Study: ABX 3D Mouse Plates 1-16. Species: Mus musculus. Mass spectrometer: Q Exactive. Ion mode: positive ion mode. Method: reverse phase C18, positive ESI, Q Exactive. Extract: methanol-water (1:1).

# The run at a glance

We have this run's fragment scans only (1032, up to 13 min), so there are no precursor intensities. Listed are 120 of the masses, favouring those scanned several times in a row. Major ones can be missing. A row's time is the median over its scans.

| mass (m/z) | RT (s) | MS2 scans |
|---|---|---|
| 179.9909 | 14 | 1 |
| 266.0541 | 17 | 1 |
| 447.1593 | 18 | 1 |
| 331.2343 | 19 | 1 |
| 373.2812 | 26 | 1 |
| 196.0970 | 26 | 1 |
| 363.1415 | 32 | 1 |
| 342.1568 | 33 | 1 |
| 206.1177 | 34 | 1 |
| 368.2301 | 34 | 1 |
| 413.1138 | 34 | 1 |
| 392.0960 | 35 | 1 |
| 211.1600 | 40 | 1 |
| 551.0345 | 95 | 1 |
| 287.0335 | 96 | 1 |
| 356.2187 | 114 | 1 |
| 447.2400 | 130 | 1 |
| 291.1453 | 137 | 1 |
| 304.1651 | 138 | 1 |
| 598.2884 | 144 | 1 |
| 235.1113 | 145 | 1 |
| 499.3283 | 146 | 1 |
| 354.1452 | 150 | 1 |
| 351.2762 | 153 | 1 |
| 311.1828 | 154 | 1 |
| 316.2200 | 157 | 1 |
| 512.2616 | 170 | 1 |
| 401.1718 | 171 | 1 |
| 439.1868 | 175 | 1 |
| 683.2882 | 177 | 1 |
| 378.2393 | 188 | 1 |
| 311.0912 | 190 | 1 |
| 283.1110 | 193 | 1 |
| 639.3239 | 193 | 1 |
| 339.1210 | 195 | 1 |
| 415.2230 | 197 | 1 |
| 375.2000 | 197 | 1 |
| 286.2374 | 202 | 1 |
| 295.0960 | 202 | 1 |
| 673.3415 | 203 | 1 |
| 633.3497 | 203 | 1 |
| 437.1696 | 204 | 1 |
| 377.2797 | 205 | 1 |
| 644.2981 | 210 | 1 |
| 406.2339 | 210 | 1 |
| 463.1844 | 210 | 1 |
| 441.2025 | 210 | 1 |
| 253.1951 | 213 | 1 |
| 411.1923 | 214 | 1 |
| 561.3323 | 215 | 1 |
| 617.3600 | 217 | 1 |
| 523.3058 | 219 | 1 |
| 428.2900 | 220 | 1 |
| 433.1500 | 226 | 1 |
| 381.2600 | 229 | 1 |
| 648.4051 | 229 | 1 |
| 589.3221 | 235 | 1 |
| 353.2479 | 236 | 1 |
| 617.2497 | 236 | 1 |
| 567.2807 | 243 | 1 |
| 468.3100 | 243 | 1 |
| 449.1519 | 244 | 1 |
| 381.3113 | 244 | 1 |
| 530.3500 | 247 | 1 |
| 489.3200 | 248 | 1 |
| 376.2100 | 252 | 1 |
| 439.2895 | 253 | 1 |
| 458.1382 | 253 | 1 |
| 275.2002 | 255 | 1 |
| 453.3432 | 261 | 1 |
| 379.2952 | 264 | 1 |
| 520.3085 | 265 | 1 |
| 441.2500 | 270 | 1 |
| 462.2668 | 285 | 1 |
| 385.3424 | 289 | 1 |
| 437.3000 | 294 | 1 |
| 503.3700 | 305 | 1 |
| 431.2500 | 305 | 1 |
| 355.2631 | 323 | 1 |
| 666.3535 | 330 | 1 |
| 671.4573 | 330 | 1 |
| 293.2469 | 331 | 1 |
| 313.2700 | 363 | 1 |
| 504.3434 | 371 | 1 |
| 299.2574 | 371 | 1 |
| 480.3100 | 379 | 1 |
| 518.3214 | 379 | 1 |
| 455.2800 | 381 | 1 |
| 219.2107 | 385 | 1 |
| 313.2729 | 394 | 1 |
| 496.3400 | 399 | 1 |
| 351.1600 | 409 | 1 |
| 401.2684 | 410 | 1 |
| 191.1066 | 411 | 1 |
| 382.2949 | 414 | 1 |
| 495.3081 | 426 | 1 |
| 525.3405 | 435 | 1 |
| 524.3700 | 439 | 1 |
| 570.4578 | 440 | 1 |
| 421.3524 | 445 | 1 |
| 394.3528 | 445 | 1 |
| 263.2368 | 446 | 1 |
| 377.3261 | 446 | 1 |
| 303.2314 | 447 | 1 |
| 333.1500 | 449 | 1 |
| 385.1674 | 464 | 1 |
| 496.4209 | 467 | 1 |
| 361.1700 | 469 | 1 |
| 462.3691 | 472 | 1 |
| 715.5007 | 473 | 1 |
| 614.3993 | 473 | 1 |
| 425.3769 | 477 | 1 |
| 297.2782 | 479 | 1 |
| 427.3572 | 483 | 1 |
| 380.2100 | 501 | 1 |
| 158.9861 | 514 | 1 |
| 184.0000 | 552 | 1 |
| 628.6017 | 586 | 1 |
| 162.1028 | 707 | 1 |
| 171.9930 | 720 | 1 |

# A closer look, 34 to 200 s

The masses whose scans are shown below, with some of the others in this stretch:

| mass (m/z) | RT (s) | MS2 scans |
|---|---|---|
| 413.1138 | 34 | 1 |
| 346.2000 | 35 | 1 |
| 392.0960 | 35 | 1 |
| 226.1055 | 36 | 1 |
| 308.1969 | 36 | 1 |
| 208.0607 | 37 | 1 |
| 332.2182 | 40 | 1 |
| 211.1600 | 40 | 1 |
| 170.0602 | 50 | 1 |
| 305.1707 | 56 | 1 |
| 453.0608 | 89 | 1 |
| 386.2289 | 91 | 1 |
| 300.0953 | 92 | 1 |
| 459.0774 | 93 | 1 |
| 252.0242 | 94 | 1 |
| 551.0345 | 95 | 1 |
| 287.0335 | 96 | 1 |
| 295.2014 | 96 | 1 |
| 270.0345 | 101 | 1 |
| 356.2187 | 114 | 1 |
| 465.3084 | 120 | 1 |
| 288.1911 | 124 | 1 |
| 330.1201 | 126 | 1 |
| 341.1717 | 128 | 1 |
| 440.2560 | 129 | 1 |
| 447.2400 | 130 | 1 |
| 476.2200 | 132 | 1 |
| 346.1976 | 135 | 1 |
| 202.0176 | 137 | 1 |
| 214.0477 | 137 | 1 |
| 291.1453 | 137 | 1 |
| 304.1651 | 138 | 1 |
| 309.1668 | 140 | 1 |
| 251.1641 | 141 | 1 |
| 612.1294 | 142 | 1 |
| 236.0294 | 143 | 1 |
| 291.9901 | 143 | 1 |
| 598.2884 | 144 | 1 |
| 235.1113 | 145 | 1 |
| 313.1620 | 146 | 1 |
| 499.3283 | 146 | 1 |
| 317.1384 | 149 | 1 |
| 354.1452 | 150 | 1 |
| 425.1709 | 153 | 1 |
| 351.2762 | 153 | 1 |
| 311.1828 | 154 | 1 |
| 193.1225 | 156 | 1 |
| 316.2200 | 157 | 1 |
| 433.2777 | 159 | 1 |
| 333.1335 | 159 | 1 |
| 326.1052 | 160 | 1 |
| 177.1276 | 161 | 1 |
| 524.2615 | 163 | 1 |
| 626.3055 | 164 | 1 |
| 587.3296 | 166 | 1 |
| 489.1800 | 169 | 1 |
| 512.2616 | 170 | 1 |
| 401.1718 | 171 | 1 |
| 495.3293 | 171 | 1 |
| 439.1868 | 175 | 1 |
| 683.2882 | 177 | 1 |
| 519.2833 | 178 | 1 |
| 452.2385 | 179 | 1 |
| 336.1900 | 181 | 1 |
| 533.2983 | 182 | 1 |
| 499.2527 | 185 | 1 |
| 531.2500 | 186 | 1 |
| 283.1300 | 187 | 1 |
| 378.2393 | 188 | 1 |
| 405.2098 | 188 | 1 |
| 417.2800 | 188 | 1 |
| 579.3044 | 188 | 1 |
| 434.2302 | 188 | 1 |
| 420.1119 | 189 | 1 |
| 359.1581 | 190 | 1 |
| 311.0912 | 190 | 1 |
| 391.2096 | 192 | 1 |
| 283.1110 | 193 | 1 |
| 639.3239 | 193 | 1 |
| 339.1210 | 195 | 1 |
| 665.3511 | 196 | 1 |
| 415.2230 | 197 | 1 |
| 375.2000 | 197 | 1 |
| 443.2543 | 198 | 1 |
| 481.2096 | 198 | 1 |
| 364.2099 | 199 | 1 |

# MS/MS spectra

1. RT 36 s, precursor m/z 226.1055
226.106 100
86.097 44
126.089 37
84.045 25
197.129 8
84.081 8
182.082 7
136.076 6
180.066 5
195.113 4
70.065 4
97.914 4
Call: Fragments with one fitting formula: 86.097 C5H12N+, 84.081 C5H10N+, 84.045 C4H6NO+, 70.065 C4H8N+.

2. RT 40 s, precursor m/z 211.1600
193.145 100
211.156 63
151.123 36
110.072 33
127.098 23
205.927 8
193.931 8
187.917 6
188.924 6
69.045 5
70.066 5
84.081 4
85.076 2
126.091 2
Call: No annotation.

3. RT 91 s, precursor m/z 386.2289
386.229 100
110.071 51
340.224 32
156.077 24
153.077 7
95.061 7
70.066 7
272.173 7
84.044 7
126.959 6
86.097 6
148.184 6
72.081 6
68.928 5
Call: Tentative composition C18H32N3O6+.
Assigned peaks:
- 70.066 C4H8N+
- 72.081 C4H10N+
- 84.044 C4H6NO+
- 86.097 C5H12N+
- 95.061 C5H7N2+
- 110.071 C5H8N3+
- 156.077 C6H10N3O2+
- 340.224 C17H30N3O4+ loss of CH2O2
- 386.229 C18H32N3O6+ precursor

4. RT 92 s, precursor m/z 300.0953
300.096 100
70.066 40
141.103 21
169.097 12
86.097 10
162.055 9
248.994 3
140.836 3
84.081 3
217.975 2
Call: Ranked ion formulas (unconfirmed): C13H15N3NaO4+, score 0.09. Fragments with one fitting formula: 169.097 C8H13N2O2+, 141.103 C7H13N2O+, 86.097 C5H12N+, 84.081 C5H10N+, 70.066 C4H8N+.

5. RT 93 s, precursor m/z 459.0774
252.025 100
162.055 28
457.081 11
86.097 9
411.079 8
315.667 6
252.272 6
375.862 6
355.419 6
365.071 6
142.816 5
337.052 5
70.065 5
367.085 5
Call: Fragments with one fitting formula: 86.097 C5H12N+, 70.065 C4H8N+.

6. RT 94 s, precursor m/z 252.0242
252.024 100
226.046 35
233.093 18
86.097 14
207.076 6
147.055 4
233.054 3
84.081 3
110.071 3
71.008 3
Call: Unknown.

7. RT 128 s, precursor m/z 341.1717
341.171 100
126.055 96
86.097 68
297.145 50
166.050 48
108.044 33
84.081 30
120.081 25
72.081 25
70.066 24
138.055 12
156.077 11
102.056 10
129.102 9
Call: Fragments with one fitting formula: 138.055 C7H8NO2+, 126.055 C6H8NO2+, 120.081 C8H10N+, 108.044 C6H6NO+, 102.056 C4H8NO2+, 86.097 C5H12N+, 84.081 C5H10N+, 72.081 C4H10N+, 70.066 C4H8N+.

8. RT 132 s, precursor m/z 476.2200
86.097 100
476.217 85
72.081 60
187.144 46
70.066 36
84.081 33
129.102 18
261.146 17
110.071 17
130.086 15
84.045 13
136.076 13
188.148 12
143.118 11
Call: Fragments with one fitting formula: 143.118 C7H15N2O+, 136.076 C8H10NO+, 110.071 C5H8N3+, 86.097 C5H12N+, 84.081 C5H10N+, 84.045 C4H6NO+, 72.081 C4H10N+, 70.066 C4H8N+.

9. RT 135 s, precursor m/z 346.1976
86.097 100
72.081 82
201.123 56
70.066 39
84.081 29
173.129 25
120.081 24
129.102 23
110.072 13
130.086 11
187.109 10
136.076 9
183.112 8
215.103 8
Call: Tentatively Leu-Asp-Val, CC(C)CC(N)C(=O)NC(CC(=O)O)C(=O)NC(C(=O)O)C(C)C or a related isomer (C15H27N3O6, [M+H]+).
Assigned peaks:
- 70.066 C4H8N+
- 72.081 C4H10N+
- 84.081 C5H10N+
- 86.097 C5H12N+
- 110.072 C5H8N3+
- 120.081 C8H10N+
- 129.102 C6H13N2O+
- 130.086 C6H12NO2+
- 136.076 C8H10NO+
- 173.129 C8H17N2O2+ loss of C7H11NO4
- 183.112 C9H15N2O2+ loss of C6H13NO4
- 187.109 C8H15N2O3+ loss of C7H13NO3
- 201.123 C9H17N2O3+ loss of C6H11NO3
- 215.103 C9H15N2O4+ loss of C6H13NO2

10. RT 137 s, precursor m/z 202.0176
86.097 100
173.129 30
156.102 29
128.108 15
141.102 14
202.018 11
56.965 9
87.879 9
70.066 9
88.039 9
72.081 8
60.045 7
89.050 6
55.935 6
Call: Fragments with one fitting formula: 88.039 C3H6NO2+, 60.045 C2H6NO+.

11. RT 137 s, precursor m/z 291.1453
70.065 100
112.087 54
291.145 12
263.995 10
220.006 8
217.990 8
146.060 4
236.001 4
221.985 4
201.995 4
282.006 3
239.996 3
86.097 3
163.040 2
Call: Ranked ion formulas (unconfirmed): C14H19N4O3+, score 0.57. Top candidate: [M+H]+ of C14H18N4O3. If C14H19N4O3+: assigned ions: 146.060 C9H8NO+, 112.087 C5H10N3+, 70.065 C4H8N+.

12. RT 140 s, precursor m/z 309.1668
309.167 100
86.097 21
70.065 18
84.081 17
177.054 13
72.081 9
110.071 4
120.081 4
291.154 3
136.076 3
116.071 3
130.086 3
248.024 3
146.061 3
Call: Tentative composition C12H25N2O7+. This spectrum alone may not be enough to confirm it.
Candidates for C12H24N2O7 [M+H]+, with the chance of each:
- fructosyl-lysine, NC(CCCCNCC(=O)C(O)C(O)C(O)CO)C(=O)O, p=41%
- other, p=59%
Assigned peaks:
- 70.065 C4H8N+
- 72.081 C4H10N+
- 84.081 C5H10N+
- 86.097 C5H12N+
- 116.071 C5H10NO2+ loss of C7H15NO5
- 120.081 C8H10N+
- 130.086 C6H12NO2+ loss of C6H13NO5
- 136.076 C8H10NO+
- 146.061 C9H8NO+
- 177.054 C10H9O3+
- 309.167 C12H25N2O7+ precursor

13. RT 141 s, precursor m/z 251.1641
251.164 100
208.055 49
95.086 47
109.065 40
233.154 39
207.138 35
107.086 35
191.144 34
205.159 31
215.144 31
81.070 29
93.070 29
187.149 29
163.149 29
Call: Losses from the precursor: H2O to 233.154, 2 H2O to 215.144, CH2O2 to 205.159, C2H4O2 to 191.144. Fragments with one fitting formula: 163.149 C12H19+, 107.086 C8H11+, 95.086 C7H11+, 93.070 C7H9+, 81.070 C6H9+.

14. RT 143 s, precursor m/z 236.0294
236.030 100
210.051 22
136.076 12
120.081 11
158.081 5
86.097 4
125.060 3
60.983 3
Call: No annotation.

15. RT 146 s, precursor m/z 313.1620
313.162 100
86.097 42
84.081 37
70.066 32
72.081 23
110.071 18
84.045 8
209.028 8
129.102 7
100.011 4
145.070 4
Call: Ranked ion formulas (unconfirmed): C12H21N6O4+, score 0.22. Fragments with one fitting formula: 110.071 C5H8N3+, 86.097 C5H12N+, 84.081 C5H10N+, 84.045 C4H6NO+, 72.081 C4H10N+, 70.066 C4H8N+.

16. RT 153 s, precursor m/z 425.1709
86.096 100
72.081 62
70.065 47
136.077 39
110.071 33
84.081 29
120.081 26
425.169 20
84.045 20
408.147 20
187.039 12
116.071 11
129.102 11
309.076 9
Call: Ranked ion formulas (unconfirmed): C21H27ClN4NaO2+, score 0.16. Fragments with one fitting formula: 120.081 C8H10N+, 116.071 C5H10NO2+, 110.071 C5H8N3+, 86.096 C5H12N+, 84.081 C5H10N+, 84.045 C4H6NO+, 72.081 C4H10N+, 70.065 C4H8N+.

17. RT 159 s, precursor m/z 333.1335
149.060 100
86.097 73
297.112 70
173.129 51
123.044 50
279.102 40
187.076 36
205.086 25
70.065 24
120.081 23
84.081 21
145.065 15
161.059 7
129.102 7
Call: Ranked ion formulas (unconfirmed): C10H27N2O6P2+, score 0.09. Losses from the precursor: 2 H2O to 297.112, 3 H2O to 279.102, C6H10O4 to 187.076. Fragments with one fitting formula: 120.081 C8H10N+, 86.097 C5H12N+, 84.081 C5H10N+, 70.065 C4H8N+.

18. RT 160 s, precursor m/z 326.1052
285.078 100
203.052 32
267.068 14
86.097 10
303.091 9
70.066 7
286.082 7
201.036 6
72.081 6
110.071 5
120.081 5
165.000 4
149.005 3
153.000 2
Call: Ranked ion formulas (unconfirmed): C15H20NO5S+, score 0.73. Top candidate: [M+H]+ of C15H19NO5S. If C15H20NO5S+: assigned product ions: 285.078 C13H17O5S+, 267.068 C13H15O4S+, 203.052 C12H11OS+, 201.036 C12H9OS+, 165.000 C8H5O2S+, 120.081 C8H10N+, 86.097 C5H12N+, 72.081 C4H10N+, 70.066 C4H8N+.

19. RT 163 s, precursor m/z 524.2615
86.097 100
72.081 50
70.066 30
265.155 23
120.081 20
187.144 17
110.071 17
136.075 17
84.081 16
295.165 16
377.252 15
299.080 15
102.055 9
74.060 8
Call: Fragments with one fitting formula: 120.081 C8H10N+, 110.071 C5H8N3+, 102.055 C4H8NO2+, 86.097 C5H12N+, 84.081 C5H10N+, 74.060 C3H8NO+, 72.081 C4H10N+, 70.066 C4H8N+.

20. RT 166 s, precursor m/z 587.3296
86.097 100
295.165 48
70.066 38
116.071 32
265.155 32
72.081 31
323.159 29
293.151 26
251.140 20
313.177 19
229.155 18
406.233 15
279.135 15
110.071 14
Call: Tentative composition C27H47N4O10+.
Assigned peaks:
- 70.066 C4H8N+
- 72.081 C4H10N+
- 86.097 C5H12N+
- 110.071 C5H8N3+
- 116.071 C5H10NO2+
- 229.155 C11H21N2O3+
- 251.140 C13H19N2O3+
- 265.155 C14H21N2O3+
- 279.135 C14H19N2O4+
- 293.151 C15H21N2O4+
- 295.165 C15H23N2O4+
- 313.177 C15H25N2O5+
- 323.159 C16H23N2O5+
- 406.233 C21H32N3O5+ loss of C6H15NO5

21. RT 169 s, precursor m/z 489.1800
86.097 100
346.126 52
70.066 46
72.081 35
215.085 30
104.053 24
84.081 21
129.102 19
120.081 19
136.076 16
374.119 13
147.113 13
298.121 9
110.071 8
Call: Ranked ion formulas (unconfirmed): C23H29N4O6S+, score 0.12. Fragments with one fitting formula: 147.113 C6H15N2O2+, 136.076 C8H10NO+, 120.081 C8H10N+, 86.097 C5H12N+, 84.081 C5H10N+, 72.081 C4H10N+, 70.066 C4H8N+.

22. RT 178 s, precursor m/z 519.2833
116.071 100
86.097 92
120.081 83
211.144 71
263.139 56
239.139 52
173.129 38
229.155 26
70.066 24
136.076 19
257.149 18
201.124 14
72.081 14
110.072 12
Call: C26H39N4O7+; most likely C26H38N4O7 as [M+H]+. No structure assigned. A better scan would help confirm this.
Assigned peaks:
- 70.066 C4H8N+
- 72.081 C4H10N+
- 86.097 C5H12N+
- 110.072 C5H8N3+
- 116.071 C5H10NO2+
- 120.081 C8H10N+
- 136.076 C8H10NO+
- 173.129 C8H17N2O2+
- 201.124 C9H17N2O3+
- 211.144 C11H19N2O2+
- 229.155 C11H21N2O3+
- 239.139 C12H19N2O3+
- 257.149 C12H21N2O4+
- 263.139 C14H19N2O3+

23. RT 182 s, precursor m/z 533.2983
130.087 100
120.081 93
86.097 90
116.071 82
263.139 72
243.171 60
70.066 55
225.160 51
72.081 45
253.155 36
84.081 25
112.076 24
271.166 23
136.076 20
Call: C27H41N4O7+; most likely C27H40N4O7 as [M+H]+. No structure assigned. A better scan would help confirm this.
Assigned peaks:
- 70.066 C4H8N+
- 72.081 C4H10N+
- 84.081 C5H10N+
- 86.097 C5H12N+
- 112.076 C6H10NO+
- 116.071 C5H10NO2+
- 120.081 C8H10N+
- 130.087 C6H12NO2+
- 136.076 C8H10NO+
- 225.160 C12H21N2O2+
- 243.171 C12H23N2O3+
- 253.155 C13H21N2O3+
- 263.139 C14H19N2O3+
- 271.166 C13H23N2O4+

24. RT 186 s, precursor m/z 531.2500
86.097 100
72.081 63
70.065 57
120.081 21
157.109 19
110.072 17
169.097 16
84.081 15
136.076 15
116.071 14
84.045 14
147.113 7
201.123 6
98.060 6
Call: Ranked ion formulas (unconfirmed): C19H39N4O13+, score 0.30. Fragments with one fitting formula: 147.113 C6H15N2O2+, 136.076 C8H10NO+, 120.081 C8H10N+, 116.071 C5H10NO2+, 86.097 C5H12N+, 84.081 C5H10N+, 84.045 C4H6NO+, 72.081 C4H10N+, 70.065 C4H8N+.

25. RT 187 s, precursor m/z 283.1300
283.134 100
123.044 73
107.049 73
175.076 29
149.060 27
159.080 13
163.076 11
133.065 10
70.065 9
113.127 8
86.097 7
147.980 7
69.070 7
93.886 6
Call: Ranked ion formulas (unconfirmed): C13H19N2O5+, score 0.12. Fragments with one fitting formula: 107.049 C7H7O+, 86.097 C5H12N+, 70.065 C4H8N+, 69.070 C5H9+.

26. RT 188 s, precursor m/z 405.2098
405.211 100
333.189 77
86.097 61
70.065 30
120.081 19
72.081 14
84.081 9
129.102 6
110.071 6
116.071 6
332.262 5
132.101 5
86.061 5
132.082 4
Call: Fragments with one fitting formula: 132.082 C9H10N+, 120.081 C8H10N+, 116.071 C5H10NO2+, 110.071 C5H8N3+, 86.097 C5H12N+, 86.061 C4H8NO+, 84.081 C5H10N+, 72.081 C4H10N+, 70.065 C4H8N+.

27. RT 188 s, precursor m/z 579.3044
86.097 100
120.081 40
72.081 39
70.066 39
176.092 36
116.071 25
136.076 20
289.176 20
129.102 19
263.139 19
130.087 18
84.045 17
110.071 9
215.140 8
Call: Fragments with one fitting formula: 136.076 C8H10NO+, 130.087 C6H12NO2+, 120.081 C8H10N+, 116.071 C5H10NO2+, 110.071 C5H8N3+, 86.097 C5H12N+, 84.045 C4H6NO+, 72.081 C4H10N+, 70.066 C4H8N+.

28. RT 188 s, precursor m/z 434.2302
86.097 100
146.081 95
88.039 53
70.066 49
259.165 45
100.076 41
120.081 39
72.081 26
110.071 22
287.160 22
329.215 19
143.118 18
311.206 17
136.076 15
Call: Fragments with one fitting formula: 146.081 C6H12NO3+, 143.118 C7H15N2O+, 136.076 C8H10NO+, 120.081 C8H10N+, 110.071 C5H8N3+, 100.076 C5H10NO+, 88.039 C3H6NO2+, 86.097 C5H12N+, 72.081 C4H10N+, 70.066 C4H8N+.

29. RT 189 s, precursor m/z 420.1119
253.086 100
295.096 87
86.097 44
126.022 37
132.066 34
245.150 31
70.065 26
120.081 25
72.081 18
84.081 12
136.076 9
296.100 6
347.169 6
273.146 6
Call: Fragments with one fitting formula: 132.066 C5H10NO3+, 120.081 C8H10N+, 86.097 C5H12N+, 84.081 C5H10N+, 72.081 C4H10N+, 70.065 C4H8N+.

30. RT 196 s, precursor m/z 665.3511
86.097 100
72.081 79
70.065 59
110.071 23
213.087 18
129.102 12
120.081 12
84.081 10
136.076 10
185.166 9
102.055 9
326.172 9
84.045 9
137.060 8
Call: Tentative composition C31H49N6O10+.
Assigned peaks:
- 70.065 C4H8N+
- 72.081 C4H10N+
- 84.045 C4H6NO+
- 84.081 C5H10N+
- 86.097 C5H12N+
- 102.055 C4H8NO2+
- 110.071 C5H8N3+
- 120.081 C8H10N+
- 129.102 C6H13N2O+
- 136.076 C8H10NO+
- 137.060 C8H9O2+
- 185.166 C10H21N2O+
- 213.087 C9H13N2O4+
- 326.172 C15H24N3O5+

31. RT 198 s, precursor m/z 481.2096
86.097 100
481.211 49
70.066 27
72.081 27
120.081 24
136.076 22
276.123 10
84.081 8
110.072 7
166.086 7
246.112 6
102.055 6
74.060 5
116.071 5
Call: C25H34KN2O5+; most likely C25H34N2O5 as [M+K]+. No structure assigned. Another ion of the same compound would help confirm this.
Assigned peaks:
- 70.066 C4H8N+
- 72.081 C4H10N+
- 74.060 C3H8NO+
- 84.081 C5H10N+
- 86.097 C5H12N+
- 102.055 C4H8NO2+
- 116.071 C5H10NO2+
- 120.081 C8H10N+
- 136.076 C8H10NO+
- 166.086 C9H12NO2+
- 246.112 C14H16NO3+
- 276.123 C15H18NO4+
- 481.211 C25H34KN2O5+ precursor

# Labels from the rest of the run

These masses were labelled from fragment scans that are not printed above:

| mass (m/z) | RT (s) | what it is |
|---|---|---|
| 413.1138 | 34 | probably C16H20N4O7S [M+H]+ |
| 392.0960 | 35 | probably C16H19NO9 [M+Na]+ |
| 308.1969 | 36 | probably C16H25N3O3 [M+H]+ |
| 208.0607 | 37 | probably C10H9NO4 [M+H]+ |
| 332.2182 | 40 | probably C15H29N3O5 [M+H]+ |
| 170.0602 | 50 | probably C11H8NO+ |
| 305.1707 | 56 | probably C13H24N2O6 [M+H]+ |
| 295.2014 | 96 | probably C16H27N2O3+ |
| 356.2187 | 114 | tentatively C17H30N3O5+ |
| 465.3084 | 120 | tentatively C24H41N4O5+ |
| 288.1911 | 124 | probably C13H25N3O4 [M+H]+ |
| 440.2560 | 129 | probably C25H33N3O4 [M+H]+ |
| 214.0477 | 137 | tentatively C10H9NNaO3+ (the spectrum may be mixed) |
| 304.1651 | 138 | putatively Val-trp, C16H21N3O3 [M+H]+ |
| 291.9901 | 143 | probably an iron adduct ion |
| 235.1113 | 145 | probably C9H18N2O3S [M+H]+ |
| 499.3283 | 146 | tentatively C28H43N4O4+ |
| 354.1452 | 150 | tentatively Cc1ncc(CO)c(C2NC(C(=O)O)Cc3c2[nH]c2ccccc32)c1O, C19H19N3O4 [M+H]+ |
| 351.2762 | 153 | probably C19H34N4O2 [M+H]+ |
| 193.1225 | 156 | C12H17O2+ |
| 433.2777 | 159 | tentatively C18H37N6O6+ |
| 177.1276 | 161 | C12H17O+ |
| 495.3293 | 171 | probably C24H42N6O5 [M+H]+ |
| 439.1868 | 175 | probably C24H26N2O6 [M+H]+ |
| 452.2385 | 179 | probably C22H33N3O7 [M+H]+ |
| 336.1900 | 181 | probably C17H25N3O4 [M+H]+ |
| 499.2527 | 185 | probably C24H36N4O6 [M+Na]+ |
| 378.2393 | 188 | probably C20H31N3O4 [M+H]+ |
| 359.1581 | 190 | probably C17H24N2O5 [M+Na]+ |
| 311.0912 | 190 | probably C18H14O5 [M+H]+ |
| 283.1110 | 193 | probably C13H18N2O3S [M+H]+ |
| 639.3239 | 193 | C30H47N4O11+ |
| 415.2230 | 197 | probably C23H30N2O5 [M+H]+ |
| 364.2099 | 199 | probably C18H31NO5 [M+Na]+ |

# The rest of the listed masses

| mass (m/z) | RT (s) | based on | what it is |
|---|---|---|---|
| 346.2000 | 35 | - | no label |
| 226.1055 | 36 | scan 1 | no label |
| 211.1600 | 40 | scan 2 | no label |
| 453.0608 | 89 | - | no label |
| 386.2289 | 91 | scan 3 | tentatively C18H32N3O6+ |
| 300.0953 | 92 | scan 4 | no label |
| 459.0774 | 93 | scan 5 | no label |
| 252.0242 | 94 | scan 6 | no label |
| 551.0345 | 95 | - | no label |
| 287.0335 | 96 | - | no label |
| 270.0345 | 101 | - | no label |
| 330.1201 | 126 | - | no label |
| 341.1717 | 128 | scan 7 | no label |
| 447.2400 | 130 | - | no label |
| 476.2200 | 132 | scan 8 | no label |
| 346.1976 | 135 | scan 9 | tentatively Leu-Asp-Val or an isomer, C15H27N3O6 [M+H]+ |
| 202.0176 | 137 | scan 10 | no label |
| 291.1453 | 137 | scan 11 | no label |
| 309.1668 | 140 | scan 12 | tentatively C12H25N2O7+ |
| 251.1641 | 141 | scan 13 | no label |
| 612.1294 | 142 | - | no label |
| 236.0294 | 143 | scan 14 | no label |
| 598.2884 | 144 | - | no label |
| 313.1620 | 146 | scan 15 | no label |
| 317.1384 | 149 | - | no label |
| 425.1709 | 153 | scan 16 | no label |
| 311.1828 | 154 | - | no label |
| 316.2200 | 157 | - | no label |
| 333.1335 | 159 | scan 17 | no label |
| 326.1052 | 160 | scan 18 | no label |
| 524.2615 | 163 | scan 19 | no label |
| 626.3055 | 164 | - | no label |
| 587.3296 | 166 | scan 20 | tentatively C27H47N4O10+ |
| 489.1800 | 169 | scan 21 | no label |
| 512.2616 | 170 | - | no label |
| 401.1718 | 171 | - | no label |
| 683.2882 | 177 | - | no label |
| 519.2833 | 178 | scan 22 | probably C26H38N4O7 [M+H]+ |
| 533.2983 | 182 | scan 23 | probably C27H40N4O7 [M+H]+ |
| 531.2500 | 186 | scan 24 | no label |
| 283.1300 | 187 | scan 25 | no label |
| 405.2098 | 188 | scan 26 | no label |
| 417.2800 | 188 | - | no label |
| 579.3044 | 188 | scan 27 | no label |
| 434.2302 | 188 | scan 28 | no label |
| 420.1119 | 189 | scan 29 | no label |
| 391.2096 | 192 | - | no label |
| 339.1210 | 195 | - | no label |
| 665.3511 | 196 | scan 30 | tentatively C31H49N6O10+ |
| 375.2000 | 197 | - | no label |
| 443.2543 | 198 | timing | probably [M+H]+ of the molecule that gives 481.2096 (C25H34N2O5) |
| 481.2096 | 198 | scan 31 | probably C25H34N2O5 [M+K]+ |

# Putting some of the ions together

- At 198 s, 2 masses probably come from one molecule, C25H34N2O5: 481.2096 [M+K]+ and 443.2543 [M+H]+.